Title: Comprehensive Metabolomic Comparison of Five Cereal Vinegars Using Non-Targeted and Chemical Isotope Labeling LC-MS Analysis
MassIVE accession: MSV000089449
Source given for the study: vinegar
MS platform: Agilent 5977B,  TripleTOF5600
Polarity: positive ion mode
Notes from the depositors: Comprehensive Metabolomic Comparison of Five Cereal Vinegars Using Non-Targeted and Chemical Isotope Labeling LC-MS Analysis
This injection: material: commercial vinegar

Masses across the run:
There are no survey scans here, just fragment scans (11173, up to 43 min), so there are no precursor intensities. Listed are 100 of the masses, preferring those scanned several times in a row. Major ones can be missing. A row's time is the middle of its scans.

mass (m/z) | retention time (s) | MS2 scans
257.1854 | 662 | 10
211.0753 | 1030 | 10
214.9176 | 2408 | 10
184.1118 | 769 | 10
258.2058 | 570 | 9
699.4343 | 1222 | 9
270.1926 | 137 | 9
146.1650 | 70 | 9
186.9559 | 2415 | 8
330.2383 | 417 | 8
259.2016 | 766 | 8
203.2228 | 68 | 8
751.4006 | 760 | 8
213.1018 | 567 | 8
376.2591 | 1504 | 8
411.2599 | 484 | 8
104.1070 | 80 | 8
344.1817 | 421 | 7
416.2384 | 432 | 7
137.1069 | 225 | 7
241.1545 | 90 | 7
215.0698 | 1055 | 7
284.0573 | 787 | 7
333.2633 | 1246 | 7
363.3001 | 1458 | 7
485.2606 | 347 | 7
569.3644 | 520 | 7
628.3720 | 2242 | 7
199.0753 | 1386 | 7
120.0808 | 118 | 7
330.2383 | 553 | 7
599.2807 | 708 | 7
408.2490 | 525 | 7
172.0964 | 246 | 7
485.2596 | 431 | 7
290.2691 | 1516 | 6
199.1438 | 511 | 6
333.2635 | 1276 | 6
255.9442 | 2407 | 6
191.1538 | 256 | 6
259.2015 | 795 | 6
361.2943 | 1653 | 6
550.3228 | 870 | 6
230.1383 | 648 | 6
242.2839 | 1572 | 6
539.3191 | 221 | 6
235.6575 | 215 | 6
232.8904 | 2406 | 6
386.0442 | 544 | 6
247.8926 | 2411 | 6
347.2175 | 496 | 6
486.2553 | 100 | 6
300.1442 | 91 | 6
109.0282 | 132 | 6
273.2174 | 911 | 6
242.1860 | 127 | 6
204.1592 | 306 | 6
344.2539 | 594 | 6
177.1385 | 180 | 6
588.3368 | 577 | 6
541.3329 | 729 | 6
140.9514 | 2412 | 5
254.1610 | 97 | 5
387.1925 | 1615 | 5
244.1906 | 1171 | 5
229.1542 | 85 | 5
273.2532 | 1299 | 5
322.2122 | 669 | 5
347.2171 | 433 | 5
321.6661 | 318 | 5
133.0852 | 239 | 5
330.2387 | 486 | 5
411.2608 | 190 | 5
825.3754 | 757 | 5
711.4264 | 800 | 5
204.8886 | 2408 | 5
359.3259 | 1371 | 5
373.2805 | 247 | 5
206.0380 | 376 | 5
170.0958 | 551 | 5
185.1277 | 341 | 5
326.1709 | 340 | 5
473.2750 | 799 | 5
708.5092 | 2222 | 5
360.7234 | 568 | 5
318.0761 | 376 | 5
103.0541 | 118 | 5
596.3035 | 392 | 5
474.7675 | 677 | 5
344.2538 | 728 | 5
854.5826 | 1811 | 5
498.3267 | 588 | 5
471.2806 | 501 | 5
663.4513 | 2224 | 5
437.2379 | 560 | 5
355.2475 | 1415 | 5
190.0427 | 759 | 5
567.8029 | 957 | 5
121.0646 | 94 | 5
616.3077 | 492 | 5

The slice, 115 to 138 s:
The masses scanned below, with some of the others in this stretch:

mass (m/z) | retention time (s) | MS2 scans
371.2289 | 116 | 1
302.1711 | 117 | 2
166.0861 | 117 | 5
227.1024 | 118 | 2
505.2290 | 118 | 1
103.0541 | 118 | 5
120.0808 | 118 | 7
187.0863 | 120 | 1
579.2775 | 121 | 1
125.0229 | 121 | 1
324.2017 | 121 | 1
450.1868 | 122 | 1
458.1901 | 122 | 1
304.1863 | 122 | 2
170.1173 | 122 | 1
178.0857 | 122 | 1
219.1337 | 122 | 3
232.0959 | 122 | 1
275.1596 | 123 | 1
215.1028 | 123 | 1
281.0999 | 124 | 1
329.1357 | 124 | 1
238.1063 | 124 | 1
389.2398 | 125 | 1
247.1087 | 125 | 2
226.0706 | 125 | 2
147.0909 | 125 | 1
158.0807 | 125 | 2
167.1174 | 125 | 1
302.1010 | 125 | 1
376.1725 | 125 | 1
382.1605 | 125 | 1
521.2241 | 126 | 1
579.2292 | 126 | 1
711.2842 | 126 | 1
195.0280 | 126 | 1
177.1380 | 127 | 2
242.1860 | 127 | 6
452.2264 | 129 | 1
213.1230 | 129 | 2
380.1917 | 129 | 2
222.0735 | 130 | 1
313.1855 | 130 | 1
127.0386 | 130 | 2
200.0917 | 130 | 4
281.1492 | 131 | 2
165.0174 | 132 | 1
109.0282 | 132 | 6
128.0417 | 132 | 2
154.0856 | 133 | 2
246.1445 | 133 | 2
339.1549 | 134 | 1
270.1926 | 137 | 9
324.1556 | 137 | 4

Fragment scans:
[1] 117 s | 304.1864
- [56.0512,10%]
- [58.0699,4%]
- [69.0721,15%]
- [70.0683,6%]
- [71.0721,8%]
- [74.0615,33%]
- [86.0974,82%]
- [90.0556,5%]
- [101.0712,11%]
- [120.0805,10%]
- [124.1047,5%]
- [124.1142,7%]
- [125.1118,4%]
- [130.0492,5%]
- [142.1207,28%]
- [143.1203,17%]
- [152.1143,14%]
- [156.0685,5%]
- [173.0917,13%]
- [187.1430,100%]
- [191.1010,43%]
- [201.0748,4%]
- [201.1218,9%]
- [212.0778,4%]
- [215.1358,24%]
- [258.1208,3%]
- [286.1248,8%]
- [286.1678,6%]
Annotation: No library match. Formula: undetermined. By mass alone: 120.0805 C8H10N+, 101.0712 C4H9N2O+, 86.0974 C5H12N+.

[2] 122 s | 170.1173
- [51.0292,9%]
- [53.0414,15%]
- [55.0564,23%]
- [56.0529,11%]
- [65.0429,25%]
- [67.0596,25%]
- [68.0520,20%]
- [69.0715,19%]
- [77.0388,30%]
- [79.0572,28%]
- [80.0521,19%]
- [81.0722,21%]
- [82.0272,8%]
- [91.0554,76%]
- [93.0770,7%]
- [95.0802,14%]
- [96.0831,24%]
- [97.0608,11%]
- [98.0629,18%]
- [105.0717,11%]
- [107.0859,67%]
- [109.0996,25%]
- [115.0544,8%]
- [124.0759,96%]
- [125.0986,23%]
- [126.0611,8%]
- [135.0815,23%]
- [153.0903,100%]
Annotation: Best ion formula, uncertain: C9H16NO2+. The call may need more than this one scan. Confidence 0.82.
Peak assignments:
- m/z 153.0903 C9H13O2+ loss of NH3
- m/z 135.0815 C9H11O+ loss of H2O + NH3
- m/z 124.0759 C7H10NO+ loss of C2H6O
- m/z 107.0859 C8H11+ loss of CH5NO2
- m/z 91.0554 C7H7+
- m/z 77.0388 C6H5+

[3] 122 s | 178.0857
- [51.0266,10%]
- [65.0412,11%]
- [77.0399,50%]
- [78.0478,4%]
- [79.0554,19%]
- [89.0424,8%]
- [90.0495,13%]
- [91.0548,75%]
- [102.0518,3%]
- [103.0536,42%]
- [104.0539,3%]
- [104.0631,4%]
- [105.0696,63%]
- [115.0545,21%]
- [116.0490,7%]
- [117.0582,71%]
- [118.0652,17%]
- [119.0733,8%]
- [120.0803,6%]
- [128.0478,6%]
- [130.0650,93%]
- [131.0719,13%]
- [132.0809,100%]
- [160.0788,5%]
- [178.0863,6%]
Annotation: Ion formula C10H12NO2+; adduct and structure open. May be an in-source fragment. Confidence 1.00.
Peak assignments:
- m/z 178.0863 C10H12NO2+ precursor
- m/z 132.0809 C9H10N+ loss of CH2O2
- m/z 131.0719 C9H9N+•
- m/z 130.0650 C9H8N+ loss of CH4O2
- m/z 120.0803 C8H10N+ loss of C2H2O2
- m/z 118.0652 C8H8N+ loss of C2H4O2
- m/z 117.0582 C8H7N+•
- m/z 116.0490 C8H6N+ loss of C2H6O2
- m/z 115.0545 C9H7+ loss of CH5NO2
- m/z 105.0696 C8H9+ loss of C2H3NO2
- m/z 103.0536 C8H7+ loss of C2H5NO2
- m/z 91.0548 C7H7+ loss of C3H5NO2
- m/z 79.0554 C6H7+ loss of C4H5NO2
- m/z 77.0399 C6H5+

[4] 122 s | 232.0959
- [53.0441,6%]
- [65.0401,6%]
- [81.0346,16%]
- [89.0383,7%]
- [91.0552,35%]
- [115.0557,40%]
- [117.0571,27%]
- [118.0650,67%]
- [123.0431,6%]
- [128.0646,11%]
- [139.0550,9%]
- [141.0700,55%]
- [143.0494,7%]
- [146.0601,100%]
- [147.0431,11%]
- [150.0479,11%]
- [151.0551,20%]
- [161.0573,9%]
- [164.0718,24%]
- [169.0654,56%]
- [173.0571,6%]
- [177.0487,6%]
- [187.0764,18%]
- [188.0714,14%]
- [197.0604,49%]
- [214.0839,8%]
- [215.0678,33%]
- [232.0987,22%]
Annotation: Ion formula C13H14NO3+; adduct and structure open. Confidence 1.00. Class: Tetrahydroisoquinolines.
Peak assignments:
- m/z 232.0987 C13H14NO3+ precursor
- m/z 197.0604 C13H9O2+ loss of H2O + NH3
- m/z 188.0714 C11H10NO2+ loss of C2H4O
- m/z 187.0764 C12H11O2+ loss of CH3NO
- m/z 169.0654 C12H9O+ loss of CH5NO2
- m/z 164.0718 C9H10NO2+ loss of C4H4O
- m/z 151.0551 C12H7+
- m/z 147.0431 C9H7O2+ loss of C4H7NO
- m/z 146.0601 C9H8NO+ loss of C4H6O2
- m/z 143.0494 C10H7O+ loss of C3H7NO2
- m/z 141.0700 C11H9+ loss of C2H5NO3
- m/z 139.0550 C11H7+ loss of C2H7NO3
- m/z 123.0431 C7H7O2+
- m/z 118.0650 C8H8N+
- m/z 117.0571 C8H7N+•
- m/z 91.0552 C7H7+
- m/z 89.0383 C7H5+
- m/z 81.0346 C5H5O+

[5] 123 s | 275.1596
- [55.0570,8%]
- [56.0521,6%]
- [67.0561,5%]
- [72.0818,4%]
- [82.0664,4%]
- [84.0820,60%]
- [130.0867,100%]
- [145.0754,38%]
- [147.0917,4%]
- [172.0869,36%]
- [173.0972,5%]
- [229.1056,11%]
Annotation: C12H23N2O5+; most likely C12H22N2O5 as [M+H]+. No structure assigned. Confidence 0.97.
Peak assignments:
- m/z 145.0754 C9H9N2+
- m/z 130.0867 C6H12NO2+
- m/z 84.0820 C5H10N+
- m/z 82.0664 C5H8N+
- m/z 72.0818 C4H10N+

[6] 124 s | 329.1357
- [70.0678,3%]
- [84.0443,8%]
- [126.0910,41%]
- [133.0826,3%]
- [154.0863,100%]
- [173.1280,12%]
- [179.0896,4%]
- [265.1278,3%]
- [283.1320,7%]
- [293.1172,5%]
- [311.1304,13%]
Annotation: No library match. Formula: undetermined. By mass alone: 84.0443 C4H6NO+.

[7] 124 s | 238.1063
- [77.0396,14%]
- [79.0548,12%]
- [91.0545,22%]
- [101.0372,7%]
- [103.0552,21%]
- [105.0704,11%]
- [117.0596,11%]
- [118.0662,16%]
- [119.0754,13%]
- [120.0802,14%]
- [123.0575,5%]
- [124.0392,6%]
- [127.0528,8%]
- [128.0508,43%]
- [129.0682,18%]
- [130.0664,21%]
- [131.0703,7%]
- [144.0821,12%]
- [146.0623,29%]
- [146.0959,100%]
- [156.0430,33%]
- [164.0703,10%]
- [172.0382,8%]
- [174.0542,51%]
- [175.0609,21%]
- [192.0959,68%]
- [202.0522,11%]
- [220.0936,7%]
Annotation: C12H16NO4+; most likely C12H15NO4 as [M+H]+. No structure assigned. Confidence 0.99. Class: Carboxylic acids and derivatives.
Peak assignments:
- m/z 174.0542 C10H8NO2+
- m/z 164.0703 C9H10NO2+ loss of C3H6O2
- m/z 156.0430 C7H8O4+•
- m/z 146.0959 C10H12N+ loss of C2H4O4
- m/z 144.0821 C10H10N+ loss of C2H6O4
- m/z 130.0664 C9H8N+
- m/z 128.0508 C9H6N+
- m/z 124.0392 C6H6NO2+
- m/z 120.0802 C8H10N+
- m/z 118.0662 C8H8N+
- m/z 105.0704 C8H9+
- m/z 103.0552 C8H7+
- m/z 91.0545 C7H7+
- m/z 79.0548 C6H7+
- m/z 77.0396 C6H5+

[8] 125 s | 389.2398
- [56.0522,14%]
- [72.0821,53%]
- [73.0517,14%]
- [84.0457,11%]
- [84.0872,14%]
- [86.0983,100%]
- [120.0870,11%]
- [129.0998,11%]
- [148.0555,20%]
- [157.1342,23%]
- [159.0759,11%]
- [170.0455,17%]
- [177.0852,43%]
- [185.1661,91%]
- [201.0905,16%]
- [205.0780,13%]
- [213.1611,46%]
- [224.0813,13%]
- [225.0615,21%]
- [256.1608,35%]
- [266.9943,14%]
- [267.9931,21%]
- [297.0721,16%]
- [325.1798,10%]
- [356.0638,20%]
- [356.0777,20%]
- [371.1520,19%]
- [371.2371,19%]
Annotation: Best ion formula, uncertain: C17H33N4O6+. The call may need more than this one scan.

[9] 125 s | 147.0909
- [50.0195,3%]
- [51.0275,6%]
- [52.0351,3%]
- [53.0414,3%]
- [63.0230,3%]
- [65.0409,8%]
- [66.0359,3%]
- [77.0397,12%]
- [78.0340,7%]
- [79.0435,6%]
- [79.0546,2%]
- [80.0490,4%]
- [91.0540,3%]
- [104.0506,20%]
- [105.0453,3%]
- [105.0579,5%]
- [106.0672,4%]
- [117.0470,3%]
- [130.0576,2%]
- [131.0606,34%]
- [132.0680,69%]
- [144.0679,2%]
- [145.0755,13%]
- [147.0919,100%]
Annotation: Ion formula C9H11N2+; adduct and structure open. Confidence 1.00.
Peak assignments:
- m/z 147.0919 C9H11N2+ precursor
- m/z 132.0680 C8H8N2+•
- m/z 131.0606 C8H7N2+ loss of CH4
- m/z 105.0453 C6H5N2+ loss of C3H6
- m/z 104.0506 C7H6N+ loss of C2H5N
- m/z 91.0540 C7H7+ loss of C2H4N2
- m/z 80.0490 C5H6N+ loss of C4H5N
- m/z 78.0340 C5H4N+ loss of C4H7N
- m/z 77.0397 C6H5+ loss of C3H6N2
- m/z 63.0230 C5H3+ loss of C4H8N2

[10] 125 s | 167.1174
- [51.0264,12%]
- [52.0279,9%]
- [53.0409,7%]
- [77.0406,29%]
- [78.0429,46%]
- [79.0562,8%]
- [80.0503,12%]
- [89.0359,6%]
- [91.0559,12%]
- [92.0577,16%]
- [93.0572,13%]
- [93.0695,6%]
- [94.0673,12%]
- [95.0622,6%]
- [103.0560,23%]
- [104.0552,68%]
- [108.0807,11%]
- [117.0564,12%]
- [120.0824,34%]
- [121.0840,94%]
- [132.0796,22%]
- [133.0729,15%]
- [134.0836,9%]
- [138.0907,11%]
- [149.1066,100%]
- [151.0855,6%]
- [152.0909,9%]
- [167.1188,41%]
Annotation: C9H15N2O+; most likely C9H14N2O as [M+H]+. No structure assigned. Some main peaks are unassigned, so the spectrum may be mixed.

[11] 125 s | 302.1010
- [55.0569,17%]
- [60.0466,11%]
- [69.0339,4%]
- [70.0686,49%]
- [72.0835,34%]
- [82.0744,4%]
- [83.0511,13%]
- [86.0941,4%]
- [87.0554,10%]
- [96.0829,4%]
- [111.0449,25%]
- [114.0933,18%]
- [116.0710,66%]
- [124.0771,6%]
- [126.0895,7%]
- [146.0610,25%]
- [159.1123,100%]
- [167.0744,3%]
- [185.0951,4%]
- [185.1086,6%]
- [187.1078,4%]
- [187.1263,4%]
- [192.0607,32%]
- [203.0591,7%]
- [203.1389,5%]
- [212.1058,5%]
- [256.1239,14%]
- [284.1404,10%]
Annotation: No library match. Formula: undetermined. By mass alone: 116.0710 C5H10NO2+, 111.0449 C6H7O2+, 87.0554 C3H7N2O+.

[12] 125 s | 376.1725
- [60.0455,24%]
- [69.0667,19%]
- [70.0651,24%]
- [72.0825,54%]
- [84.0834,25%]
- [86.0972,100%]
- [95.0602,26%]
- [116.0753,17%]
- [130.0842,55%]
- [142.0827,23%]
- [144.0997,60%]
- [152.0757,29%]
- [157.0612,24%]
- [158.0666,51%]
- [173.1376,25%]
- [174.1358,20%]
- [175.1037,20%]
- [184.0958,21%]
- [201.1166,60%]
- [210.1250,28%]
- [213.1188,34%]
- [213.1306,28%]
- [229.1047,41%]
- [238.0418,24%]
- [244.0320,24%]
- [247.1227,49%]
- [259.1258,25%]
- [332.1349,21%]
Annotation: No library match. Formula: undetermined. By mass alone: 95.0602 C5H7N2+, 86.0972 C5H12N+, 70.0651 C4H8N+, 60.0455 C2H6NO+.

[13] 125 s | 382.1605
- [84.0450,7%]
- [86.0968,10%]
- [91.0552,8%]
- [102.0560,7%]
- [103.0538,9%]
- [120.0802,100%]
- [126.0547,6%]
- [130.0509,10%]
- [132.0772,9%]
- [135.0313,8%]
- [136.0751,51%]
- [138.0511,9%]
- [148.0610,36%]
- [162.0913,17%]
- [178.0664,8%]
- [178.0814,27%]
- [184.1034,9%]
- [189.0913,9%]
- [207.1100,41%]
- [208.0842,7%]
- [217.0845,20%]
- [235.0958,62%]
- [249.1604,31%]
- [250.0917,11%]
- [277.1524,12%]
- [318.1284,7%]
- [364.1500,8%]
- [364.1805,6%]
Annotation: [M+H]+ of C17H23N3O7; a weak lead is Phe-Ser-Glu, NC(Cc1ccccc1)C(=O)NC(CO)C(=O)NC(CCC(=O)O)C(=O)O or something close to it. Confidence 0.52. Class: Polypeptides.
Peak assignments:
- m/z 364.1500 C17H22N3O6+ loss of H2O
- m/z 318.1284 C12H20N3O7+ loss of C5H4
- m/z 250.0917 C9H16NO7+
- m/z 249.1604 C14H21N2O2+
- m/z 235.0958 C13H15O4+
- m/z 217.0845 C11H11N3O2+•
- m/z 189.0913 C12H13O2+
- m/z 178.0814 C5H12N3O4+
- m/z 178.0664 C13H8N+
- m/z 162.0913 C10H12NO+
- m/z 148.0610 C5H10NO4+
- m/z 136.0751 C8H10NO+
- m/z 132.0772 C4H10N3O2+
- m/z 130.0509 C5H8NO3+
- m/z 126.0547 C6H8NO2+
- m/z 120.0802 C8H10N+
- m/z 103.0538 C8H7+
- m/z 102.0560 C4H8NO2+
- m/z 91.0552 C7H7+
- m/z 86.0968 C5H12N+
- m/z 84.0450 C4H6NO+
Chance of each structure for C17H23N3O7 [M+H]+:
- 0.21 Phe-Ser-Glu, NC(Cc1ccccc1)C(=O)NC(CO)C(=O)NC(CCC(=O)O)C(=O)O
- 0.79 other

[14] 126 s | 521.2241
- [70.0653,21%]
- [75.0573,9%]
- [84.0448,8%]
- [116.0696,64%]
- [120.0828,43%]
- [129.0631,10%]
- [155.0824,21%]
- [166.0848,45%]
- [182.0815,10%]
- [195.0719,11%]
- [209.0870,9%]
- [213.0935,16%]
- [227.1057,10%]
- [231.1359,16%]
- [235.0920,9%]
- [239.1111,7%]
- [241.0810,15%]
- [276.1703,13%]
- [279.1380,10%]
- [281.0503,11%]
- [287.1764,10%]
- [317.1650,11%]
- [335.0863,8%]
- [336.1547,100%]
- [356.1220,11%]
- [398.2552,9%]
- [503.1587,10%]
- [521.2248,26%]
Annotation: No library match. Formula: undetermined. By mass alone: 116.0696 C5H10NO2+, 84.0448 C4H6NO+, 70.0653 C4H8N+.

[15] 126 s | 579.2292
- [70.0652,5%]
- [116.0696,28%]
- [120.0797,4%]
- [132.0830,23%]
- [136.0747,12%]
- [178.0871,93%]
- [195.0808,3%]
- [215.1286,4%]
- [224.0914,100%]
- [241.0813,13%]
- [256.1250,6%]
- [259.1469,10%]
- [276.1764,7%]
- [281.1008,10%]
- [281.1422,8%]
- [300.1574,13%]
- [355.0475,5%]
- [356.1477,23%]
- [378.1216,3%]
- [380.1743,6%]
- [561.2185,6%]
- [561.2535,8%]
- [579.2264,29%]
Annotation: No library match. Candidate ion formulas, none certain: C29H36N2NaO9+ 0.52. Top candidate: [M+Na]+ of C29H36N2O9. If C29H36N2NaO9+: fragment formulas: 561.2185 C29H34N2NaO8+, 355.0475 C18H11O8+, 300.1574 C16H23NNaO3+, 276.1764 C20H22N+, 224.0914 C11H14NO4+, 178.0871 C10H12NO2+, 136.0747 C6H11NNaO+, 116.0696 C5H10NO2+, 70.0652 C4H8N+.

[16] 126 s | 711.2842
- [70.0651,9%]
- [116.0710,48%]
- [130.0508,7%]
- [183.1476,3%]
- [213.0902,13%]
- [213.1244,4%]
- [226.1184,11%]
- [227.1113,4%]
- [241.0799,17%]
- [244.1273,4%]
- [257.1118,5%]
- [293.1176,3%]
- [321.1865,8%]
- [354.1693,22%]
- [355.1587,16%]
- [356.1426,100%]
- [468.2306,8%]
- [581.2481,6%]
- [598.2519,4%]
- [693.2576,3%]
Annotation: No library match. Formula: undetermined. By mass alone: 130.0508 C5H8NO3+, 116.0710 C5H10NO2+, 70.0651 C4H8N+.

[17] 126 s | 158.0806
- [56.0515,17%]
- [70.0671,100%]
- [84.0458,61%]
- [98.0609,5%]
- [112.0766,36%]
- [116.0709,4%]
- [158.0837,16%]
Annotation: Best ion formula, uncertain: C7H12NO3+. The call may need more than this one scan. Some main peaks are unassigned, so the spectrum may be mixed.

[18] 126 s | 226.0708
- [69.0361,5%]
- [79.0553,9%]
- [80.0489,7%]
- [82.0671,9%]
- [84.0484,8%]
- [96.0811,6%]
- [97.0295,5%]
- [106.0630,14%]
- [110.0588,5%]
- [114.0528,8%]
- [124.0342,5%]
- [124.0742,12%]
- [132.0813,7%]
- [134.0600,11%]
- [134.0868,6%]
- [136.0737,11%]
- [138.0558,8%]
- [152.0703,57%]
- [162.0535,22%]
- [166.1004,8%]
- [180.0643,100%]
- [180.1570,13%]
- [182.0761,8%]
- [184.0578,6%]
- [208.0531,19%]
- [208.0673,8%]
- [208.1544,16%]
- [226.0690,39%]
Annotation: C10H12NO5+; most likely C10H11NO5 as [M+H]+. No structure assigned.

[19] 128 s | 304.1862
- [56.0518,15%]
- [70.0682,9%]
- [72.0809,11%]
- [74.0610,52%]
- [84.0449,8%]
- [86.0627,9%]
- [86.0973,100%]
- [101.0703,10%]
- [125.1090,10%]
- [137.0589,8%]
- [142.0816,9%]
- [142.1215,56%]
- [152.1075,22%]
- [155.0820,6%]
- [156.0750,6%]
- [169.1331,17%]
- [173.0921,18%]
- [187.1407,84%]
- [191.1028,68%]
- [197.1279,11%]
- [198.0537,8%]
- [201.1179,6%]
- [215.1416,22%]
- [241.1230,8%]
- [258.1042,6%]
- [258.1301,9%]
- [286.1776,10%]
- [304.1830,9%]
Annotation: C13H26N3O5+; most likely C13H25N3O5 as [M+H]+. No structure assigned. Confidence 0.95. Class: Polypeptides.
Peak assignments:
- m/z 286.1776 C13H24N3O4+ loss of H2O
- m/z 215.1416 C13H17N3+•
- m/z 197.1279 C10H17N2O2+
- m/z 191.1028 C7H15N2O4+
- m/z 173.0921 C7H13N2O3+
- m/z 169.1331 C9H17N2O+
- m/z 155.0820 C7H11N2O2+
- m/z 152.1075 C9H14NO+
- m/z 101.0703 C4H9N2O+
- m/z 86.0973 C5H12N+
- m/z 84.0449 C4H6NO+
- m/z 74.0610 C3H8NO+
- m/z 72.0809 C4H10N+
Chance of each structure for C13H25N3O5 [M+H]+:
- 0.45 Ile-Thr-Ala, CCC(C)C(N)C(=O)NC(C(=O)NC(C)C(=O)O)C(C)O
- 0.06 Leu-Thr-Ala, CC(C)CC(N)C(=O)NC(C(=O)NC(C)C(=O)O)C(C)O
- 0.49 other

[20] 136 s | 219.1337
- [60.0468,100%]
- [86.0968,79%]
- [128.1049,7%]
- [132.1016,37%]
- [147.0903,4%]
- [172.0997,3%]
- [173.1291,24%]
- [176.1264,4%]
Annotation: [M+H]+ of Serylleucine (C9H18N2O4); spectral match. N(C(=O)C(N)CO)C(CC(C)C)C(=O)O No standard was run, so an isomer is possible. Class: Organic acids and derivatives / Carboxylic acids and derivatives.
Peak assignments:
- m/z 173.1291 C8H17N2O2+ loss of CH2O2
- m/z 132.1016 C6H14NO2+ loss of C3H5NO2
- m/z 86.0968 C5H12N+

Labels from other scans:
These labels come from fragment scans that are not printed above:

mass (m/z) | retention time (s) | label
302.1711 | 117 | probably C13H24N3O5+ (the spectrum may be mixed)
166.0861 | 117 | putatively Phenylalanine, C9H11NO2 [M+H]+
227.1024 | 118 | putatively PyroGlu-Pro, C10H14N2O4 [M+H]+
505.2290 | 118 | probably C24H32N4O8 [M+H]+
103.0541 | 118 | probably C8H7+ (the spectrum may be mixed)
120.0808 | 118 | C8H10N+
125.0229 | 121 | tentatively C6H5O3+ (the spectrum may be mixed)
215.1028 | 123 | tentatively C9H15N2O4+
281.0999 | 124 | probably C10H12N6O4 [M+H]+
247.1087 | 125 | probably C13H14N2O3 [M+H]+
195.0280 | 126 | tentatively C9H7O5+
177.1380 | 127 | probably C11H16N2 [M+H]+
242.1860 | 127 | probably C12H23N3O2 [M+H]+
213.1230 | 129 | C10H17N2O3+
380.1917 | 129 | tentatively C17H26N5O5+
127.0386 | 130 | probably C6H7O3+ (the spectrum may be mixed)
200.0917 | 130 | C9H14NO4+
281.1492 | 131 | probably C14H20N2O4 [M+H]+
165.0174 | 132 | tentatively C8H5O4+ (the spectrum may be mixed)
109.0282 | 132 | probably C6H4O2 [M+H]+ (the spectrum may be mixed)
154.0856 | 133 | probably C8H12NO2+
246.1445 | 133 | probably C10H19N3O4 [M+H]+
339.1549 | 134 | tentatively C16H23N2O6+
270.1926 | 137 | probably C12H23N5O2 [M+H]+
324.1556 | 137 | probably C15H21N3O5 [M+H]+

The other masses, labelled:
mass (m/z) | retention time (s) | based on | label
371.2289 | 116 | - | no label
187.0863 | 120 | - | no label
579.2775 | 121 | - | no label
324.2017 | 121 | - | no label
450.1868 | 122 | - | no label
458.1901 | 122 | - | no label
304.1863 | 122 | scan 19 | probably C13H25N3O5 [M+H]+
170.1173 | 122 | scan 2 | tentatively C9H16NO2+
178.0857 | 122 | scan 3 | C10H12NO2+
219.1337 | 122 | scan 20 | putatively Serylleucine or an isomer, C9H18N2O4 [M+H]+
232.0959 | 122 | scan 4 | C13H14NO3+
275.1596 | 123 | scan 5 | probably C12H22N2O5 [M+H]+
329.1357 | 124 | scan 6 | no label
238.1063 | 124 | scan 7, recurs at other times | probably C12H15NO4 [M+H]+ (perhaps background, or a peak's tail)
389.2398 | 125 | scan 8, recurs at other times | tentatively C17H33N4O6+ (perhaps background, or a peak's tail)
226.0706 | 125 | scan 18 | probably C10H11NO5 [M+H]+
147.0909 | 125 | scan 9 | C9H11N2+
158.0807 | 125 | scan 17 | tentatively C7H12NO3+ (the spectrum may be mixed)
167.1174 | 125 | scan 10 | probably C9H14N2O [M+H]+ (the spectrum may be mixed)
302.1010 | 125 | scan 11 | no label
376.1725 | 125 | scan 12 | no label
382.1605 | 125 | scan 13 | tentatively Phe-Ser-Glu or an isomer, C17H23N3O7 [M+H]+
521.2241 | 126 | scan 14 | no label
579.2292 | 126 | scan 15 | no label
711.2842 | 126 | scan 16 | no label
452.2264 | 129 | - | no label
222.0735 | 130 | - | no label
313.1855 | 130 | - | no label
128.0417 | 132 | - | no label